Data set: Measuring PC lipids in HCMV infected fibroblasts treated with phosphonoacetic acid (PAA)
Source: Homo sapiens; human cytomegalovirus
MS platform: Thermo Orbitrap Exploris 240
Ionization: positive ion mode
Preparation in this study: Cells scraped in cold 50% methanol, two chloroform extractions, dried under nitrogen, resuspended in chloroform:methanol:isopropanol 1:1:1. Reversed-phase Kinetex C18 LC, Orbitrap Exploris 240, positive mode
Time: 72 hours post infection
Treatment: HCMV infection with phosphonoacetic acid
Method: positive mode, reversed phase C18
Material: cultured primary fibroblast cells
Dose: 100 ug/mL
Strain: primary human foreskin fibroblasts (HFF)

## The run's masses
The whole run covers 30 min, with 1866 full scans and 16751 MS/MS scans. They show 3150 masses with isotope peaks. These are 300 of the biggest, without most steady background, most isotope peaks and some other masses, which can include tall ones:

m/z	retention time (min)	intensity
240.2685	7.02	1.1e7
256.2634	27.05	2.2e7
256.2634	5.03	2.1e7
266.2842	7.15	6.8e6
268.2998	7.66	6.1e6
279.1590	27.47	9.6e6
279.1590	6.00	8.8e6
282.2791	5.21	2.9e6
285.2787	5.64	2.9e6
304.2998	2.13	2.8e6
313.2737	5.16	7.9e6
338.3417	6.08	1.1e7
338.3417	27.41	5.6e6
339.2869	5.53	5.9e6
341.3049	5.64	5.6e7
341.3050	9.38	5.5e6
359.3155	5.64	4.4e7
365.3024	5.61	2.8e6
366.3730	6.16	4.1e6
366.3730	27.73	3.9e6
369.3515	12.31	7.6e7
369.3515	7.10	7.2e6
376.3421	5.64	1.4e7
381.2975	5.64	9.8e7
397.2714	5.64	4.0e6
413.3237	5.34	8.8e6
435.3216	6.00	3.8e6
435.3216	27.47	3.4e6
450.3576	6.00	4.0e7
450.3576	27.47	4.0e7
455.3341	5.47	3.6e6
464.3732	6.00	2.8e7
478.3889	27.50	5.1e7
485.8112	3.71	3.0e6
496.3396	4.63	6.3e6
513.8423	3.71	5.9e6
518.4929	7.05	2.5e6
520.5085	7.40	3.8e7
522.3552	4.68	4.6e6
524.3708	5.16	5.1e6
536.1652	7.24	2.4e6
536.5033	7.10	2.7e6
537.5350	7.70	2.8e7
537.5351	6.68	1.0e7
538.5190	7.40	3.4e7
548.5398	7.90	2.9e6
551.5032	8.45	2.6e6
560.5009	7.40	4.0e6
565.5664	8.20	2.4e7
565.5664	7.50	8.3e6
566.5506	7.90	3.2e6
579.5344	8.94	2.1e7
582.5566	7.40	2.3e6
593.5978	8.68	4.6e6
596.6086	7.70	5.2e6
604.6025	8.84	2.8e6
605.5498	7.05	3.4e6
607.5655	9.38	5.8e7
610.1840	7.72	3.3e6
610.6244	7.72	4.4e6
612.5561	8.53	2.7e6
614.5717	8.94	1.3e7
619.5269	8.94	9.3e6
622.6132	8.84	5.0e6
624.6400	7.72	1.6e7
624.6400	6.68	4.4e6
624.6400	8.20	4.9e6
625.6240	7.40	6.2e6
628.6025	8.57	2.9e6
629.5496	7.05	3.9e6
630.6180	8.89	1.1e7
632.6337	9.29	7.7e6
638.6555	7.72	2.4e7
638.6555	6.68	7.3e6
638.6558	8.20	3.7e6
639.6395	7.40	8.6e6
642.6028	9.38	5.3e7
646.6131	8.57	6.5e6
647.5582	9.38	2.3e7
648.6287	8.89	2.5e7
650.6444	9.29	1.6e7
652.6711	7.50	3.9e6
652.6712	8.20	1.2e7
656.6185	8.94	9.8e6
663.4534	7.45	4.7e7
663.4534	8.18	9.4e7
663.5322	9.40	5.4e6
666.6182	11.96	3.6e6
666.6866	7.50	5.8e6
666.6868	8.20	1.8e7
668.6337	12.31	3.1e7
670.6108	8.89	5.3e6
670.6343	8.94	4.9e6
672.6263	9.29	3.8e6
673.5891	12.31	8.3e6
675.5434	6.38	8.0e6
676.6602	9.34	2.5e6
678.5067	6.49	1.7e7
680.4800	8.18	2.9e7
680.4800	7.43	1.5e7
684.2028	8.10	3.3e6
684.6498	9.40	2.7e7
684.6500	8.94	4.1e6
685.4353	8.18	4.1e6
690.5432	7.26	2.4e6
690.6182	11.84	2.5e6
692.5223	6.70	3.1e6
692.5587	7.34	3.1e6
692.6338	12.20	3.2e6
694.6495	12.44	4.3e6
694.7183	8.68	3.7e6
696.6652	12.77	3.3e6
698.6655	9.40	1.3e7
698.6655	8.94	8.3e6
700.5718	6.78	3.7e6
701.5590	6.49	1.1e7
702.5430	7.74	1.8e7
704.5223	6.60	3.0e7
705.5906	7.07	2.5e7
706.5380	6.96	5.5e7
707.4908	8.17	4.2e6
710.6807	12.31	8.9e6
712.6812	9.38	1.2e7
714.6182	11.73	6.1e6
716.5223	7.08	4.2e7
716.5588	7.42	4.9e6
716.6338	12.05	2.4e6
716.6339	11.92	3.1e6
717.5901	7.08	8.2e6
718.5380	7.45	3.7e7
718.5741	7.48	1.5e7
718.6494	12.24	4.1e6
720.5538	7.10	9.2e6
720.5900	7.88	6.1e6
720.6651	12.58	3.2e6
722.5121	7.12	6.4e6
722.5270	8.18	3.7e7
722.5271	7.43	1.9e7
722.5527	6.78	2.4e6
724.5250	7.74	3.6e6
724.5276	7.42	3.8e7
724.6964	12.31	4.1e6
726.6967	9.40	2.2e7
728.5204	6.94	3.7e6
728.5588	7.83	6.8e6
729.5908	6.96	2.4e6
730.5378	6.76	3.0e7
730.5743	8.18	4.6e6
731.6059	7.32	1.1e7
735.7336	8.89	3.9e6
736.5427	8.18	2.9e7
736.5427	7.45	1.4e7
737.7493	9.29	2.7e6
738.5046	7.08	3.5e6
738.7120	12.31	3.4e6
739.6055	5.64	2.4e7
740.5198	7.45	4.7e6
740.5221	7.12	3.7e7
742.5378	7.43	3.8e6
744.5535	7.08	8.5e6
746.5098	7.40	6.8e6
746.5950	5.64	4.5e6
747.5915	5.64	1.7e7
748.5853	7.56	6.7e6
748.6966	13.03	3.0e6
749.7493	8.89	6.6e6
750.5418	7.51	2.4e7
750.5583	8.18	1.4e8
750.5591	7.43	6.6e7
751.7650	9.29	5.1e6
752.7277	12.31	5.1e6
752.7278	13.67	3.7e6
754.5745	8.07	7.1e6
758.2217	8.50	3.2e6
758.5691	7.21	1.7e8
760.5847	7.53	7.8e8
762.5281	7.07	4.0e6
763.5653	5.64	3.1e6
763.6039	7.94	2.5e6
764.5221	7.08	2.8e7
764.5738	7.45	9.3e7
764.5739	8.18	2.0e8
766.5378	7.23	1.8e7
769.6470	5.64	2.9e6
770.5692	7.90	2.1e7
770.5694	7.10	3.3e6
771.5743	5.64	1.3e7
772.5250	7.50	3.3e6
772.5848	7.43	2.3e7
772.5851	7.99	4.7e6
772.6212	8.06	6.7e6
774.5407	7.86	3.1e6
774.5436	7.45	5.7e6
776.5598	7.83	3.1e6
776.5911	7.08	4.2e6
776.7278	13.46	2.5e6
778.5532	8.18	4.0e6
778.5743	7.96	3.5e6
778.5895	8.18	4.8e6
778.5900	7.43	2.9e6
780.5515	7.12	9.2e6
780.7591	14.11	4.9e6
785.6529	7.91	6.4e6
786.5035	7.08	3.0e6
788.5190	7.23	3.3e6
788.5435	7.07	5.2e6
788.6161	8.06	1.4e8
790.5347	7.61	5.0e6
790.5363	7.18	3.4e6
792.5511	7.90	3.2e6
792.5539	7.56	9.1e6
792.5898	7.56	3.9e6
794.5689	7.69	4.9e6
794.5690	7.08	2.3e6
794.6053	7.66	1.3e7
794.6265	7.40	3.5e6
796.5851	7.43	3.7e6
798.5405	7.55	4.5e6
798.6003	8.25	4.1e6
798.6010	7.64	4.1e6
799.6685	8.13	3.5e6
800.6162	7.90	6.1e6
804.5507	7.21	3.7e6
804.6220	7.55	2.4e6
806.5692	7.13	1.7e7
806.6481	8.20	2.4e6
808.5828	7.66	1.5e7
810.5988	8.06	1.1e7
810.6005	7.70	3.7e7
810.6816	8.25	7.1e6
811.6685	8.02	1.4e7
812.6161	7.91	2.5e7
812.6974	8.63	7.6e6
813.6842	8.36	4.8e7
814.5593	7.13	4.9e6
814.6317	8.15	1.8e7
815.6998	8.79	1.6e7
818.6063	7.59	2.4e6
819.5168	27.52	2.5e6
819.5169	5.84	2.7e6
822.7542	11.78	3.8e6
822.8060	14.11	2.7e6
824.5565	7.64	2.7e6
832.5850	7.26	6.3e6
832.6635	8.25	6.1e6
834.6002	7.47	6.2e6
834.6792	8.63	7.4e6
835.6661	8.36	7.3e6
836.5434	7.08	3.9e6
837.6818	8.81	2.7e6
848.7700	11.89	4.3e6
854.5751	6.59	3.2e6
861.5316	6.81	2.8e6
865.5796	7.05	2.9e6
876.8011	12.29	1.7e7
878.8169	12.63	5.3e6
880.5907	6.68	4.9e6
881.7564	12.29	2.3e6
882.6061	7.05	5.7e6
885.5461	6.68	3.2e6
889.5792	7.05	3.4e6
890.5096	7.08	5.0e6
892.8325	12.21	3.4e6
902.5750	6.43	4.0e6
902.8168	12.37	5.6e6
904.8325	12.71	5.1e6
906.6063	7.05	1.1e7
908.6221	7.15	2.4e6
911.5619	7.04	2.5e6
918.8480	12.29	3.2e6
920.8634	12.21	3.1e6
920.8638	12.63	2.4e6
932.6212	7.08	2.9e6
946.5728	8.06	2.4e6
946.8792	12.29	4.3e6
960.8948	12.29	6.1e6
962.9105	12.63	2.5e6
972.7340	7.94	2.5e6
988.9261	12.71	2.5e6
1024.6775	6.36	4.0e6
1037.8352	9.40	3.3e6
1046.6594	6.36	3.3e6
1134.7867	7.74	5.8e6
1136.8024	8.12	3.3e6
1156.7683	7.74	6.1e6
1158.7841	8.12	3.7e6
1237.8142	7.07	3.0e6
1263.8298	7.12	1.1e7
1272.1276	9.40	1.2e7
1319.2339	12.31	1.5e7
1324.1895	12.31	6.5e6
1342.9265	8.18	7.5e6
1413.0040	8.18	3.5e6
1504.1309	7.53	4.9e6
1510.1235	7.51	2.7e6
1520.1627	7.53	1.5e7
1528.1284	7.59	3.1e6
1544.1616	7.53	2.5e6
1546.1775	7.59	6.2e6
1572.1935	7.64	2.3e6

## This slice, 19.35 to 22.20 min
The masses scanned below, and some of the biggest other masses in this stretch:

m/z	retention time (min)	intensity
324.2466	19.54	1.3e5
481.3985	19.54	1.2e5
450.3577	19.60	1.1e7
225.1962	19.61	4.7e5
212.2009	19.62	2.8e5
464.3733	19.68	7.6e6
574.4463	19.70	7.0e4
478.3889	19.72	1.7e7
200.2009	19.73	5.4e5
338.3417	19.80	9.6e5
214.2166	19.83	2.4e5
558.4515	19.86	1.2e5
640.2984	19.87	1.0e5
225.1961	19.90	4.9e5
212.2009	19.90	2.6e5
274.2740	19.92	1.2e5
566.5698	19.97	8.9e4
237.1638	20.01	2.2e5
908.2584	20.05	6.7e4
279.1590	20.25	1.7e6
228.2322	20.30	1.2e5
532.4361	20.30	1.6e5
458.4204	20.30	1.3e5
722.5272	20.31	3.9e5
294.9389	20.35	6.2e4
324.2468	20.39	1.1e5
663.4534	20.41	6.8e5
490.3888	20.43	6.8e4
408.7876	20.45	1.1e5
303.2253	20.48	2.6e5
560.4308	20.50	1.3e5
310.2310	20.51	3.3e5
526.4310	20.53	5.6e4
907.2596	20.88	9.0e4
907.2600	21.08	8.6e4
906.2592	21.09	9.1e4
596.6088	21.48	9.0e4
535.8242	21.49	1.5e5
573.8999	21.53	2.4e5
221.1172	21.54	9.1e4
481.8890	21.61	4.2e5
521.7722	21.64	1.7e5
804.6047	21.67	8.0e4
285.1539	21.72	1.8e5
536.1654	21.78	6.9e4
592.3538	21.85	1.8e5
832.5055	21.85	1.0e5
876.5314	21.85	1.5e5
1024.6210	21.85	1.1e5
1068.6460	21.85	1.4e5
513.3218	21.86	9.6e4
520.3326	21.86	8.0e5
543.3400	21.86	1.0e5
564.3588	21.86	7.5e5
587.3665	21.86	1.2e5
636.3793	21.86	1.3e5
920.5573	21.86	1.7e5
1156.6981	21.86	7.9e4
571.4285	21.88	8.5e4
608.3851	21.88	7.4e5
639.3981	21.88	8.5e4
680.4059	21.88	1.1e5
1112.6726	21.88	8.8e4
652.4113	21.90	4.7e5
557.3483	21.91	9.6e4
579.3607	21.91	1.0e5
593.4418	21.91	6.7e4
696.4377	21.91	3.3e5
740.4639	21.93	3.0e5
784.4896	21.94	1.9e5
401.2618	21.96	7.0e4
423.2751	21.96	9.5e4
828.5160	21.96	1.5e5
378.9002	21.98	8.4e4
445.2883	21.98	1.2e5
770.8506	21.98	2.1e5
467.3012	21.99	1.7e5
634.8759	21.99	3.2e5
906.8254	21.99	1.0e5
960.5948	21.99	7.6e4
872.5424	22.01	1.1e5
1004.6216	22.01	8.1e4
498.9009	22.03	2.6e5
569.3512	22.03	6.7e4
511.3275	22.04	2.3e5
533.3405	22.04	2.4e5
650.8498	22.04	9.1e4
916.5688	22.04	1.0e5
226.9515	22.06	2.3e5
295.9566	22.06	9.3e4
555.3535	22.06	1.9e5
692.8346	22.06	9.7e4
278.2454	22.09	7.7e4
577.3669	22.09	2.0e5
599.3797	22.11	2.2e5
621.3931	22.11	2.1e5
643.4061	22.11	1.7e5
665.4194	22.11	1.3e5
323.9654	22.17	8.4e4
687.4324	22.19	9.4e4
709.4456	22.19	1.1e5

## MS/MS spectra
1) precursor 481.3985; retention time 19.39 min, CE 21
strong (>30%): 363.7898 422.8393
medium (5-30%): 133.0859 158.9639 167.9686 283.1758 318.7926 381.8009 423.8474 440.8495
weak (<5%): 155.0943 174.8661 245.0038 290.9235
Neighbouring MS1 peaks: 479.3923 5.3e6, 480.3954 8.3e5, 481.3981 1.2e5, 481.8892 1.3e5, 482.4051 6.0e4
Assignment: Tentative composition C28H53N2O4+. Another ion of the same compound would help confirm this. Some main peaks are unassigned, so the spectrum may be mixed. The spectrum may be mixed.

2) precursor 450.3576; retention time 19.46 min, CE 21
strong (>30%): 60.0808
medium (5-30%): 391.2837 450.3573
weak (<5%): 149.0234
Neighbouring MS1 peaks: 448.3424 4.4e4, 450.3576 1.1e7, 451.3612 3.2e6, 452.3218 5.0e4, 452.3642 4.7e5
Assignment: Ion formula C27H48NO4+; adduct and structure open.
Peak assignments:
60.0808 = C3H10N+
149.0234 = C8H5O3+
391.2837 = C24H39O4+ (C3H9N lost)
450.3573 = C27H48NO4+ (precursor)

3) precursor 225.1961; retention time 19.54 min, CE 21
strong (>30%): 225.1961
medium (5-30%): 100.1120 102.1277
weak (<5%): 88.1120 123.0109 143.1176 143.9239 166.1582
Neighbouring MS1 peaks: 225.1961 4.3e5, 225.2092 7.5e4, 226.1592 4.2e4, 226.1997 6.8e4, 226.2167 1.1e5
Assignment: Best structure, with high confidence: Dicyclohexylurea, O=C(NC1CCCCC1)NC1CCCCC1 (C13H24N2O, [M+H]+). Likely class: Organic carbonic acids and derivatives.
Peak assignments:
88.1120 = C5H14N+
100.1120 = C6H14N+ (piece *NC1CCCCC1)
102.1277 = C6H16N+
143.1176 = C7H15N2O+ (piece *NC(=O)NC1CCCCC1)
166.1582 = C11H20N+ (C2H5NO lost)
225.1961 = C13H25N2O+ (precursor)
Structure candidates for C13H24N2O [M+H]+, most likely first:
Dicyclohexylurea, O=C(NC1CCCCC1)NC1CCCCC1 92%
other 8%

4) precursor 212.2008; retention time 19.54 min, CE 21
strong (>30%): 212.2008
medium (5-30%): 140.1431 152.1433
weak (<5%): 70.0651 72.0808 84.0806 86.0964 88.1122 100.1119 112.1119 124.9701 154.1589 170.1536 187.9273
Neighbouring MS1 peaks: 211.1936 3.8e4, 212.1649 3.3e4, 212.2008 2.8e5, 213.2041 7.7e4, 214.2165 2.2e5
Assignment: Ion formula C13H26NO+; adduct and structure open.
Peak assignments:
70.0651 = C4H8N+
72.0808 = C4H10N+
84.0806 = C5H10N+
86.0964 = C5H12N+
88.1122 = C5H14N+
100.1119 = C6H14N+
112.1119 = C7H14N+
140.1431 = C9H18N+ (C4H8O lost)
152.1433 = C10H18N+ (C3H8O lost)
154.1589 = C10H20N+ (C3H6O lost)
170.1536 = C10H20NO+ (C3H6 lost)
212.2008 = C13H26NO+ (precursor)

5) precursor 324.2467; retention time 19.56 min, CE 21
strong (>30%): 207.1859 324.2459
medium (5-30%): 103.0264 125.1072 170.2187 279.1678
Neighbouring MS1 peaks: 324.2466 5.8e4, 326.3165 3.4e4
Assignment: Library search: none. Tentative formulas, best first: C18H34N3S+ 0.52. If C18H34N3S+: assigned ions: 207.1859 C13H23N2+, 125.1072 C7H13N2+.

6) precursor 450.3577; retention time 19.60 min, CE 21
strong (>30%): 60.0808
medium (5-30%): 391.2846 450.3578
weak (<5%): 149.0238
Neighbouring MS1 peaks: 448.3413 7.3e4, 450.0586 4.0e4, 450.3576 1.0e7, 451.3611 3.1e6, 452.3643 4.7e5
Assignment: Ion formula C27H48NO4+; adduct and structure open.
Peak assignments:
60.0808 = C3H10N+
391.2846 = C24H39O4+ (C3H9N lost)
450.3578 = C27H48NO4+ (precursor)

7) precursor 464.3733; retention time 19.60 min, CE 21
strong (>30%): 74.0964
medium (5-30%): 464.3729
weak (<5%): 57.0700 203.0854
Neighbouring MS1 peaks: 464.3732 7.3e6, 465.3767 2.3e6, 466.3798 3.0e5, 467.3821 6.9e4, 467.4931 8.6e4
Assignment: Tentative composition C28H50NO4+.
Peak assignments:
74.0964 = C4H12N+
464.3729 = C28H50NO4+ (precursor)

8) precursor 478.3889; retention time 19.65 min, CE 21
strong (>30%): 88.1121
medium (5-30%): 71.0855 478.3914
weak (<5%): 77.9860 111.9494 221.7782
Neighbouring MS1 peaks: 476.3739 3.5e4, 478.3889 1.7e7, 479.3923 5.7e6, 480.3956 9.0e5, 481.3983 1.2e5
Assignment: Ion formula C29H52NO4+; adduct and structure open.
Peak assignments:
71.0855 = C5H11+
88.1121 = C5H14N+
478.3914 = C29H52NO4+ (precursor)

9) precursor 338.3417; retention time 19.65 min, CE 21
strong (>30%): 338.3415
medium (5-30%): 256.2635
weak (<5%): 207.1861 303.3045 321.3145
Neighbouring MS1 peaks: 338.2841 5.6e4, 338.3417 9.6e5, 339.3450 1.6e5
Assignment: Ion formula C22H44NO+; adduct and structure open.
Peak assignments:
256.2635 = C16H34NO+ (C6H10 lost)
303.3045 = C22H39+ (H2O + NH3 lost)
321.3145 = C22H41O+ (NH3 lost)
338.3415 = C22H44NO+ (precursor)
Structure candidates for C22H43NO [M+H]+, most likely first:
N-cyclohexylhexadecanamide, CCCCCCCCCCCCCCCC(=O)NC1CCCCC1 13%
other 87%

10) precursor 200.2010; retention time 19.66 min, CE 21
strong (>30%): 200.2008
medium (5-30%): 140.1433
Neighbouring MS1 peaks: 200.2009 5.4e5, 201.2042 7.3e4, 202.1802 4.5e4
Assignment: Ion formula C12H26NO+; adduct and structure open.
Peak assignments:
140.1433 = C9H18N+ (C3H8O lost)
200.2008 = C12H26NO+ (precursor)

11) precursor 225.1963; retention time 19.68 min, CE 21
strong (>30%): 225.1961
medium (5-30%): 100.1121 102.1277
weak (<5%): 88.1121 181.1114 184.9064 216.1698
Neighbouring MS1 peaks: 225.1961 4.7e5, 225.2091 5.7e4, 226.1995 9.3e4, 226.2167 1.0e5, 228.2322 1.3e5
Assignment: Best structure, with high confidence: Dicyclohexylurea, O=C(NC1CCCCC1)NC1CCCCC1 (C13H24N2O, [M+H]+). Likely class: Organic carbonic acids and derivatives.
Peak assignments:
88.1121 = C5H14N+
100.1121 = C6H14N+ (piece *NC1CCCCC1)
102.1277 = C6H16N+
225.1961 = C13H25N2O+ (precursor)
Structure candidates for C13H24N2O [M+H]+, most likely first:
Dicyclohexylurea, O=C(NC1CCCCC1)NC1CCCCC1 92%
other 8%

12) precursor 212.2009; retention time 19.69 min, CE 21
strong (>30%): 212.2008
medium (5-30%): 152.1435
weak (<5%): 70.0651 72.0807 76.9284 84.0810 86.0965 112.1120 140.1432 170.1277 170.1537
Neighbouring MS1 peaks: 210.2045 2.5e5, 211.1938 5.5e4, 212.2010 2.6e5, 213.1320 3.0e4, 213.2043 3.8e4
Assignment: Ion formula C13H26NO+; adduct and structure open.
Peak assignments:
70.0651 = C4H8N+
72.0807 = C4H10N+
84.0810 = C5H10N+
86.0965 = C5H12N+
112.1120 = C7H14N+
140.1432 = C9H18N+ (C4H8O lost)
152.1435 = C10H18N+ (C3H8O lost)
170.1537 = C10H20NO+ (C3H6 lost)
212.2008 = C13H26NO+ (precursor)

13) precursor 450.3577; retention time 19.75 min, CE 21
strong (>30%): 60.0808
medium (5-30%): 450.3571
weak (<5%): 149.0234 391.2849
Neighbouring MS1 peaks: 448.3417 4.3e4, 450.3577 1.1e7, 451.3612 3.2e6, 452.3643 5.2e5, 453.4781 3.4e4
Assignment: Ion formula C27H48NO4+; adduct and structure open.
Peak assignments:
60.0808 = C3H10N+
391.2849 = C24H39O4+ (C3H9N lost)
450.3571 = C27H48NO4+ (precursor)

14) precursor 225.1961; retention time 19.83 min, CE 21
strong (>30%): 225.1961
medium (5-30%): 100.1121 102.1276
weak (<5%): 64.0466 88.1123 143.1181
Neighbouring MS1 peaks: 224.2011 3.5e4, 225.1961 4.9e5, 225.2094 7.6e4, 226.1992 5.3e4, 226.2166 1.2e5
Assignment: Best structure, with high confidence: Dicyclohexylurea, O=C(NC1CCCCC1)NC1CCCCC1 (C13H24N2O, [M+H]+). Likely class: Organic carbonic acids and derivatives.
Peak assignments:
88.1123 = C5H14N+
100.1121 = C6H14N+ (piece *NC1CCCCC1)
102.1276 = C6H16N+
143.1181 = C7H15N2O+ (piece *NC(=O)NC1CCCCC1)
225.1961 = C13H25N2O+ (precursor)
Structure candidates for C13H24N2O [M+H]+, most likely first:
Dicyclohexylurea, O=C(NC1CCCCC1)NC1CCCCC1 92%
other 8%

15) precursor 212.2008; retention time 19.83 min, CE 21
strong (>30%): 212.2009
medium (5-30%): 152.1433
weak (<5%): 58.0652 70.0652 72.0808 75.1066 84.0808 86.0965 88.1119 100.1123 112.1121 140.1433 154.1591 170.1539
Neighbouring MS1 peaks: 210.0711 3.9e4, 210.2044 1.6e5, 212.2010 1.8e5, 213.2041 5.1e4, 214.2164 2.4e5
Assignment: Ion formula C13H26NO+; adduct and structure open.
Peak assignments:
58.0652 = C3H8N+
70.0652 = C4H8N+
72.0808 = C4H10N+
84.0808 = C5H10N+
86.0965 = C5H12N+
88.1119 = C5H14N+
100.1123 = C6H14N+
112.1121 = C7H14N+
140.1433 = C9H18N+ (C4H8O lost)
152.1433 = C10H18N+ (C3H8O lost)
154.1591 = C10H20N+ (C3H6O lost)
170.1539 = C10H20NO+ (C3H6 lost)
212.2009 = C13H26NO+ (precursor)

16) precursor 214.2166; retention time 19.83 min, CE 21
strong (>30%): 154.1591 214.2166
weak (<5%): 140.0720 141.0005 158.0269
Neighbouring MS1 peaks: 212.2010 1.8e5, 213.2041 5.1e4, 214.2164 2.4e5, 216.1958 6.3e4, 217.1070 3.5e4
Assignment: Ion C13H28NO+, likely [M+H]+ of C13H27NO; structure open.
Peak assignments:
154.1591 = C10H20N+ (C3H8O lost)
214.2166 = C13H28NO+ (precursor)

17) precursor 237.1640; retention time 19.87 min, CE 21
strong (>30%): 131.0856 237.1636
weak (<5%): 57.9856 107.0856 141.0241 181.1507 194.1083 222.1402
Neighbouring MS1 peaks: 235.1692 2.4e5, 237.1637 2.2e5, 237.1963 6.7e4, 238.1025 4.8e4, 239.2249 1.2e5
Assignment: Ion formula C18H21+; adduct and structure open.
Peak assignments:
107.0856 = C8H11+
131.0856 = C10H11+
222.1402 = C17H18+•
237.1636 = C18H21+ (precursor)
Structure candidates, most likely first:
1,1-bis(3,5-dimethylphenyl)ethanol, Cc1cc(C)cc(C(C)(O)c2cc(C)cc(C)c2)c1 as [M+H-H2O]+ 8%
4-[1-(3,4-dimethylphenyl)ethenyl]-1,2-dimethylbenzene, C=C(c1ccc(C)c(C)c1)c1ccc(C)c(C)c1 as [M+H]+ 5%
1-[1-(3,5-dimethylphenyl)ethenyl]-3,5-dimethylbenzene, C=C(c1cc(C)cc(C)c1)c1cc(C)cc(C)c1 as [M+H]+ 4%
1,1-bis(2,5-dimethylphenyl)ethanol, Cc1ccc(C)c(C(C)(O)c2cc(C)ccc2C)c1 as [M+H-H2O]+ 3%
other 80%

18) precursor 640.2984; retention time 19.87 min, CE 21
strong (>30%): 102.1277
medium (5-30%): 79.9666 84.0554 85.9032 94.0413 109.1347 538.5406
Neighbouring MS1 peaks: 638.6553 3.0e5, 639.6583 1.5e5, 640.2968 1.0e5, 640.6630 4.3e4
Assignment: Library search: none. No formula scored well. The spectrum may be mixed.

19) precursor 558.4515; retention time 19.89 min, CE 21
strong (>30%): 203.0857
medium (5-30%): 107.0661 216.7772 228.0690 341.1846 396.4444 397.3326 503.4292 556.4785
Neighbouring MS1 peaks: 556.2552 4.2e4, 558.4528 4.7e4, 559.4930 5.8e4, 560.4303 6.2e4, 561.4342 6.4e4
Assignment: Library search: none. Tentative formulas, best first: C35H60NO4+ 0.20.

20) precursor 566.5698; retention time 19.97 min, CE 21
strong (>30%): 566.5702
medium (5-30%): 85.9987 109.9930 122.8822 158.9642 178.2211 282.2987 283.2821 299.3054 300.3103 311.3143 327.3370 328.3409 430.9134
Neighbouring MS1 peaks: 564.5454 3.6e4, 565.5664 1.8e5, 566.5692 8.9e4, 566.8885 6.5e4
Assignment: Ion formula C36H73N2O2+; adduct and structure open. The selected precursor is its M+1 isotope peak.

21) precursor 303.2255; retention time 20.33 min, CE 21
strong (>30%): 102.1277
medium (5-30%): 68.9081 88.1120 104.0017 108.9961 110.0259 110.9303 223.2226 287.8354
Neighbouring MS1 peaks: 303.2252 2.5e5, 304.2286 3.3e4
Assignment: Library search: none. No formula scored well.

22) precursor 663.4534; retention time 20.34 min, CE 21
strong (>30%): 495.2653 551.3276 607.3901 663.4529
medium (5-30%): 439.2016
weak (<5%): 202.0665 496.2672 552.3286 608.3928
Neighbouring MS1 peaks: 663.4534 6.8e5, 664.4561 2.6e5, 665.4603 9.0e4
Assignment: [M+H]+ of C42H63O4P; probably Tris(2,4-di-tert-butylphenyl)phosphate, CC(C)(C)c1ccc(OP(=O)(Oc2ccc(C(C)(C)C)cc2C(C)(C)C)Oc2ccc(C(C)(C)C)cc2C(C)(C)C)c(C(C)(C)C)c1 or a near isomer. Likely class: Organic phosphoric acids and derivatives.
Peak assignments:
495.2653 = C30H40O4P+
551.3276 = C34H48O4P+
607.3901 = C38H56O4P+ (C4H8 lost)
663.4529 = C42H64O4P+ (precursor)
Structure candidates for C42H63O4P [M+H]+, most likely first:
Tris(2,4-di-tert-butylphenyl)phosphate, CC(C)(C)c1ccc(OP(=O)(Oc2ccc(C(C)(C)C)cc2C(C)(C)C)Oc2ccc(C(C)(C)C)cc2C(C)(C)C)c(C(C)(C)C)c1 40%
tris(3,5-ditert-butylphenyl) phosphate, CC(C)(C)c1cc(OP(=O)(Oc2cc(C(C)(C)C)cc(C(C)(C)C)c2)Oc2cc(C(C)(C)C)cc(C(C)(C)C)c2)cc(C(C)(C)C)c1 4%
other 56%

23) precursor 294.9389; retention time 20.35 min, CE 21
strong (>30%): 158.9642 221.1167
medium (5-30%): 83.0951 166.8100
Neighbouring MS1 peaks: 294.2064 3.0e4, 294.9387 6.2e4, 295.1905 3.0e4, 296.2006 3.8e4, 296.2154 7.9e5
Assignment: Reads as salt cluster ion. This scan alone may not settle the call.

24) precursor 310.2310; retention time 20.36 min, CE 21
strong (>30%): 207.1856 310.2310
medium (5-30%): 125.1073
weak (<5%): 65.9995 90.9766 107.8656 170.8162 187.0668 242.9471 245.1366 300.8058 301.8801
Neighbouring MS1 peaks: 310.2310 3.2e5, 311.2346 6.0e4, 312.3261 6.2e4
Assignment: Tentative composition C17H32N3S+.
Peak assignments:
125.1073 = C7H13N2+
207.1856 = C13H23N2+
310.2310 = C17H32N3S+ (precursor)
Structure candidates for C17H31N3S [M+H]+, most likely first:
N,N'-dicyclohexylthiomorpholine-4-carboximidamide, C1CCC(N=C(NC2CCCCC2)N2CCSCC2)CC1 46%
other 54%

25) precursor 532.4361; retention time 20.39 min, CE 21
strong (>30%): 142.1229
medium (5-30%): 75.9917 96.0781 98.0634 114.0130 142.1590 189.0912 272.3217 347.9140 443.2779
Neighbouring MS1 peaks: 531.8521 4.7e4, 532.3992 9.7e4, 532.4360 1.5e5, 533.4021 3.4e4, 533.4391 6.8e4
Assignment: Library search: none. Tentative formulas, best first: C33H58NO4+ 0.60. If C33H58NO4+: fragments: 189.0912 C12H13O2+, 142.1590 C9H20N+, 142.1229 C8H16NO+.

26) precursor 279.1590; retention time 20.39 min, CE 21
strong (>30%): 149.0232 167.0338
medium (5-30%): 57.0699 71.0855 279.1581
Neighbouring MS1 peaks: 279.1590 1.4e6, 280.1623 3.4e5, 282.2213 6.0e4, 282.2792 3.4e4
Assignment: [M+H]+ of C16H22O4; best candidate, uncertain: MEHP, CCCCC(CC)COC(=O)c1ccccc1C(=O)O. Likely class: Benzene and substituted derivatives.
Peak assignments:
57.0699 = C4H9+
71.0855 = C5H11+
149.0232 = C8H5O3+
167.0338 = C8H7O4+
279.1581 = C16H23O4+ (precursor)
Structure candidates for C16H22O4 [M+H]+, most likely first:
MEHP, CCCCC(CC)COC(=O)c1ccccc1C(=O)O 67%
Octyl hydrogen phthalate, CCCCCCCCOC(=O)c1ccccc1C(=O)O 4%
other 29%

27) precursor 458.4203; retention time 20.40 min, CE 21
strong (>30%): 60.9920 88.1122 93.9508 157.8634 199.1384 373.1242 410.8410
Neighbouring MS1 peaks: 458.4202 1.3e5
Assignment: Tentative composition C27H56NO4+. Some main peaks are unassigned, so the spectrum may be mixed.

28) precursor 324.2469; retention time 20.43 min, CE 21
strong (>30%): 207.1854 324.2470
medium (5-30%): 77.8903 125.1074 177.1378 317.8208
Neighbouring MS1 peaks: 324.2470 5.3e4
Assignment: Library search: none. Tentative formulas, best first: C18H34N3S+ 0.49.

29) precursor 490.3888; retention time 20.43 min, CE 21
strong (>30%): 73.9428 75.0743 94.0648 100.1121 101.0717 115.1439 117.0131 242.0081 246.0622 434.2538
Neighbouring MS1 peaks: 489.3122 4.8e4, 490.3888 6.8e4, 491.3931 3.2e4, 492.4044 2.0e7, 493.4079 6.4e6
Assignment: Tentative composition C30H52NO4+. Some main peaks are unassigned, so the spectrum may be mixed.

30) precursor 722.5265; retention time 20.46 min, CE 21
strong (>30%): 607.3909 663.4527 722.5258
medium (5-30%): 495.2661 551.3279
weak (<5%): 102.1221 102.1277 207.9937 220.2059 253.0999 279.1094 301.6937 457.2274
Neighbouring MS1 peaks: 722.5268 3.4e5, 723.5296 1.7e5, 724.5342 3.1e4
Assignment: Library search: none. No formula scored well. Losses from the precursor: C3H9N to 663.4527.

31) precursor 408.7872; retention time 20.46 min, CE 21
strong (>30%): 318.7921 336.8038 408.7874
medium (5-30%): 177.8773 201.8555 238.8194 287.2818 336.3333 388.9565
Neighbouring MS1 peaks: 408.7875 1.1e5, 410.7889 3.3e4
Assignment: Reads as inorganic or metal-containing ion.

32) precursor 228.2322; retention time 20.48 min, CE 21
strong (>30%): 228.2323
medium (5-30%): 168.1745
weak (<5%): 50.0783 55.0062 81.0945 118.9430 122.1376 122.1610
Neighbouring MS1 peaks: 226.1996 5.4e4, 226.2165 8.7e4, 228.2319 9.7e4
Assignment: Ion C14H30NO+, likely [M+H]+ of C14H29NO; structure open.
Peak assignments:
168.1745 = C11H22N+ (C3H8O lost)
228.2323 = C14H30NO+ (precursor)

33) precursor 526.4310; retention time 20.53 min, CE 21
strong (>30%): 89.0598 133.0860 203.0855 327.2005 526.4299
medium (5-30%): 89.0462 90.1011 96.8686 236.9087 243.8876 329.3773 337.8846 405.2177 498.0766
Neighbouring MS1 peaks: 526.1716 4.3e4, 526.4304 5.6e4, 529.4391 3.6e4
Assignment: Tentative composition C27H60NO8+. The call may need more than this one scan.

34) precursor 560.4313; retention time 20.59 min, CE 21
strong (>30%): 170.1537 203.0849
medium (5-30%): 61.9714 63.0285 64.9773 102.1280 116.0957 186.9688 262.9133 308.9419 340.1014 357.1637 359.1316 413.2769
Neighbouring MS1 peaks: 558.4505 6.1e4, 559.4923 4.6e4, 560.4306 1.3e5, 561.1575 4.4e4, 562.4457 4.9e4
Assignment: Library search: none. Tentative formulas, best first: C34H58NO5+ 0.10.

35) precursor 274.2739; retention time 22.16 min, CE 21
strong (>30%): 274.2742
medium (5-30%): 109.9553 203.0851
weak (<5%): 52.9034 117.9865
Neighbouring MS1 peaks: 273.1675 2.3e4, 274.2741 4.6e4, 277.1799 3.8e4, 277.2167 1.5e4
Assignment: Tentative composition C16H36NO2+.

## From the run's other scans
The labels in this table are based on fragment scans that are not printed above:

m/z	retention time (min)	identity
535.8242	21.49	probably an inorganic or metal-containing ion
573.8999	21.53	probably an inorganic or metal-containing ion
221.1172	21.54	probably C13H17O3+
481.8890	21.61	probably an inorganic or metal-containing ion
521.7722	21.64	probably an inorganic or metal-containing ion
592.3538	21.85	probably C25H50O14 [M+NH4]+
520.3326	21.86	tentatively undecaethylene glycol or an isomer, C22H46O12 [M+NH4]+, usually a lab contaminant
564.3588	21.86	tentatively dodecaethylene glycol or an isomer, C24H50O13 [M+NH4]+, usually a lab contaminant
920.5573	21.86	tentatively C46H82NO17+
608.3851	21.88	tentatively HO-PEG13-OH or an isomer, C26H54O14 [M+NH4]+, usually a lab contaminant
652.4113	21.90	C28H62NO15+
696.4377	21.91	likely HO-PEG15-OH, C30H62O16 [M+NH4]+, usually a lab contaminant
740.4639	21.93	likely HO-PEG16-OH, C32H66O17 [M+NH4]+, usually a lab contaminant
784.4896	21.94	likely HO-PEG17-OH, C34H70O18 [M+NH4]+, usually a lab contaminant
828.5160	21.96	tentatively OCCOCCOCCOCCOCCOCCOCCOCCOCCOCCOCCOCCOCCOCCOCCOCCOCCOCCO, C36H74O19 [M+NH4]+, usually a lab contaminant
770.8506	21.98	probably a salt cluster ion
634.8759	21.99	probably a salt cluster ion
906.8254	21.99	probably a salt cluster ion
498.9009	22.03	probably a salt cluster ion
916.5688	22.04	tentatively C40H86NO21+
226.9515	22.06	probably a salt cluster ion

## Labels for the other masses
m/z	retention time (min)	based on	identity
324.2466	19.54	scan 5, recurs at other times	unknown (perhaps background, or a peak's tail)
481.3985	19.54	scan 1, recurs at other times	tentatively C28H53N2O4+ (the spectrum may be mixed) (perhaps background, or a peak's tail)
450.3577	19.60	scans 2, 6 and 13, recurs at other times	C27H48NO4+ (perhaps background, or a peak's tail)
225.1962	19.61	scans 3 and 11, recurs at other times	Dicyclohexylurea, C13H24N2O [M+H]+, usually a lab contaminant (perhaps background, or a peak's tail)
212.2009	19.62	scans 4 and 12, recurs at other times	C13H26NO+ (perhaps background, or a peak's tail)
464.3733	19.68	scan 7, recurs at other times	tentatively C28H50NO4+ (perhaps background, or a peak's tail)
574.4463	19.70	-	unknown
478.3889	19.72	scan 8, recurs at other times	C29H52NO4+ (perhaps background, or a peak's tail)
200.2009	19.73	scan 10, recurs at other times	C12H26NO+ (perhaps background, or a peak's tail)
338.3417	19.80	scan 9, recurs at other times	C22H44NO+ (perhaps background, or a peak's tail)
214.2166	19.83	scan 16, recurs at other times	probably C13H27NO [M+H]+ (perhaps background, or a peak's tail)
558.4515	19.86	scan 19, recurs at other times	unknown (perhaps background, or a peak's tail)
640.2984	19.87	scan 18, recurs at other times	unknown (perhaps background, or a peak's tail)
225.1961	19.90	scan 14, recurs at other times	Dicyclohexylurea, C13H24N2O [M+H]+, usually a lab contaminant (perhaps background, or a peak's tail)
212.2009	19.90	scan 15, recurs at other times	C13H26NO+ (perhaps background, or a peak's tail)
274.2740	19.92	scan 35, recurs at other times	tentatively C16H36NO2+ (perhaps background, or a peak's tail)
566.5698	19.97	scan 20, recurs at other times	perhaps an isotope peak of C36H73N2O2+ (perhaps background, or a peak's tail)
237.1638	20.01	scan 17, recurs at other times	C18H21+ (perhaps background, or a peak's tail)
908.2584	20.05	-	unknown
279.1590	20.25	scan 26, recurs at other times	tentatively MEHP, C16H22O4 [M+H]+, usually a lab contaminant (perhaps background, or a peak's tail)
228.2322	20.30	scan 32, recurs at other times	probably C14H29NO [M+H]+ (perhaps background, or a peak's tail)
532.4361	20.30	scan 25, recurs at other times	unknown (perhaps background, or a peak's tail)
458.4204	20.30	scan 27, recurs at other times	tentatively C27H56NO4+ (the spectrum may be mixed) (perhaps background, or a peak's tail)
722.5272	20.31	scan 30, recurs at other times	unknown (perhaps background, or a peak's tail)
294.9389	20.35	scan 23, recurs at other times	probably a salt cluster ion (perhaps background, or a peak's tail)
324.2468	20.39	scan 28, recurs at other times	unknown (perhaps background, or a peak's tail)
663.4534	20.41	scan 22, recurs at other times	likely Tris(2,4-di-tert-butylphenyl)phosphate or an isomer, C42H63O4P [M+H]+, usually a lab contaminant (perhaps background, or a peak's tail)
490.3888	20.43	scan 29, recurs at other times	tentatively C30H52NO4+ (the spectrum may be mixed) (perhaps background, or a peak's tail)
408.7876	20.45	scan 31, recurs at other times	probably an inorganic or metal-containing ion (perhaps background, or a peak's tail)
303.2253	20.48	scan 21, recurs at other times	unknown (perhaps background, or a peak's tail)
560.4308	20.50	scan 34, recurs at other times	unknown (perhaps background, or a peak's tail)
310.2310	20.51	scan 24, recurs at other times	tentatively C17H32N3S+ (perhaps background, or a peak's tail)
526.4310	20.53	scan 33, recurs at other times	tentatively C27H60NO8+ (perhaps background, or a peak's tail)
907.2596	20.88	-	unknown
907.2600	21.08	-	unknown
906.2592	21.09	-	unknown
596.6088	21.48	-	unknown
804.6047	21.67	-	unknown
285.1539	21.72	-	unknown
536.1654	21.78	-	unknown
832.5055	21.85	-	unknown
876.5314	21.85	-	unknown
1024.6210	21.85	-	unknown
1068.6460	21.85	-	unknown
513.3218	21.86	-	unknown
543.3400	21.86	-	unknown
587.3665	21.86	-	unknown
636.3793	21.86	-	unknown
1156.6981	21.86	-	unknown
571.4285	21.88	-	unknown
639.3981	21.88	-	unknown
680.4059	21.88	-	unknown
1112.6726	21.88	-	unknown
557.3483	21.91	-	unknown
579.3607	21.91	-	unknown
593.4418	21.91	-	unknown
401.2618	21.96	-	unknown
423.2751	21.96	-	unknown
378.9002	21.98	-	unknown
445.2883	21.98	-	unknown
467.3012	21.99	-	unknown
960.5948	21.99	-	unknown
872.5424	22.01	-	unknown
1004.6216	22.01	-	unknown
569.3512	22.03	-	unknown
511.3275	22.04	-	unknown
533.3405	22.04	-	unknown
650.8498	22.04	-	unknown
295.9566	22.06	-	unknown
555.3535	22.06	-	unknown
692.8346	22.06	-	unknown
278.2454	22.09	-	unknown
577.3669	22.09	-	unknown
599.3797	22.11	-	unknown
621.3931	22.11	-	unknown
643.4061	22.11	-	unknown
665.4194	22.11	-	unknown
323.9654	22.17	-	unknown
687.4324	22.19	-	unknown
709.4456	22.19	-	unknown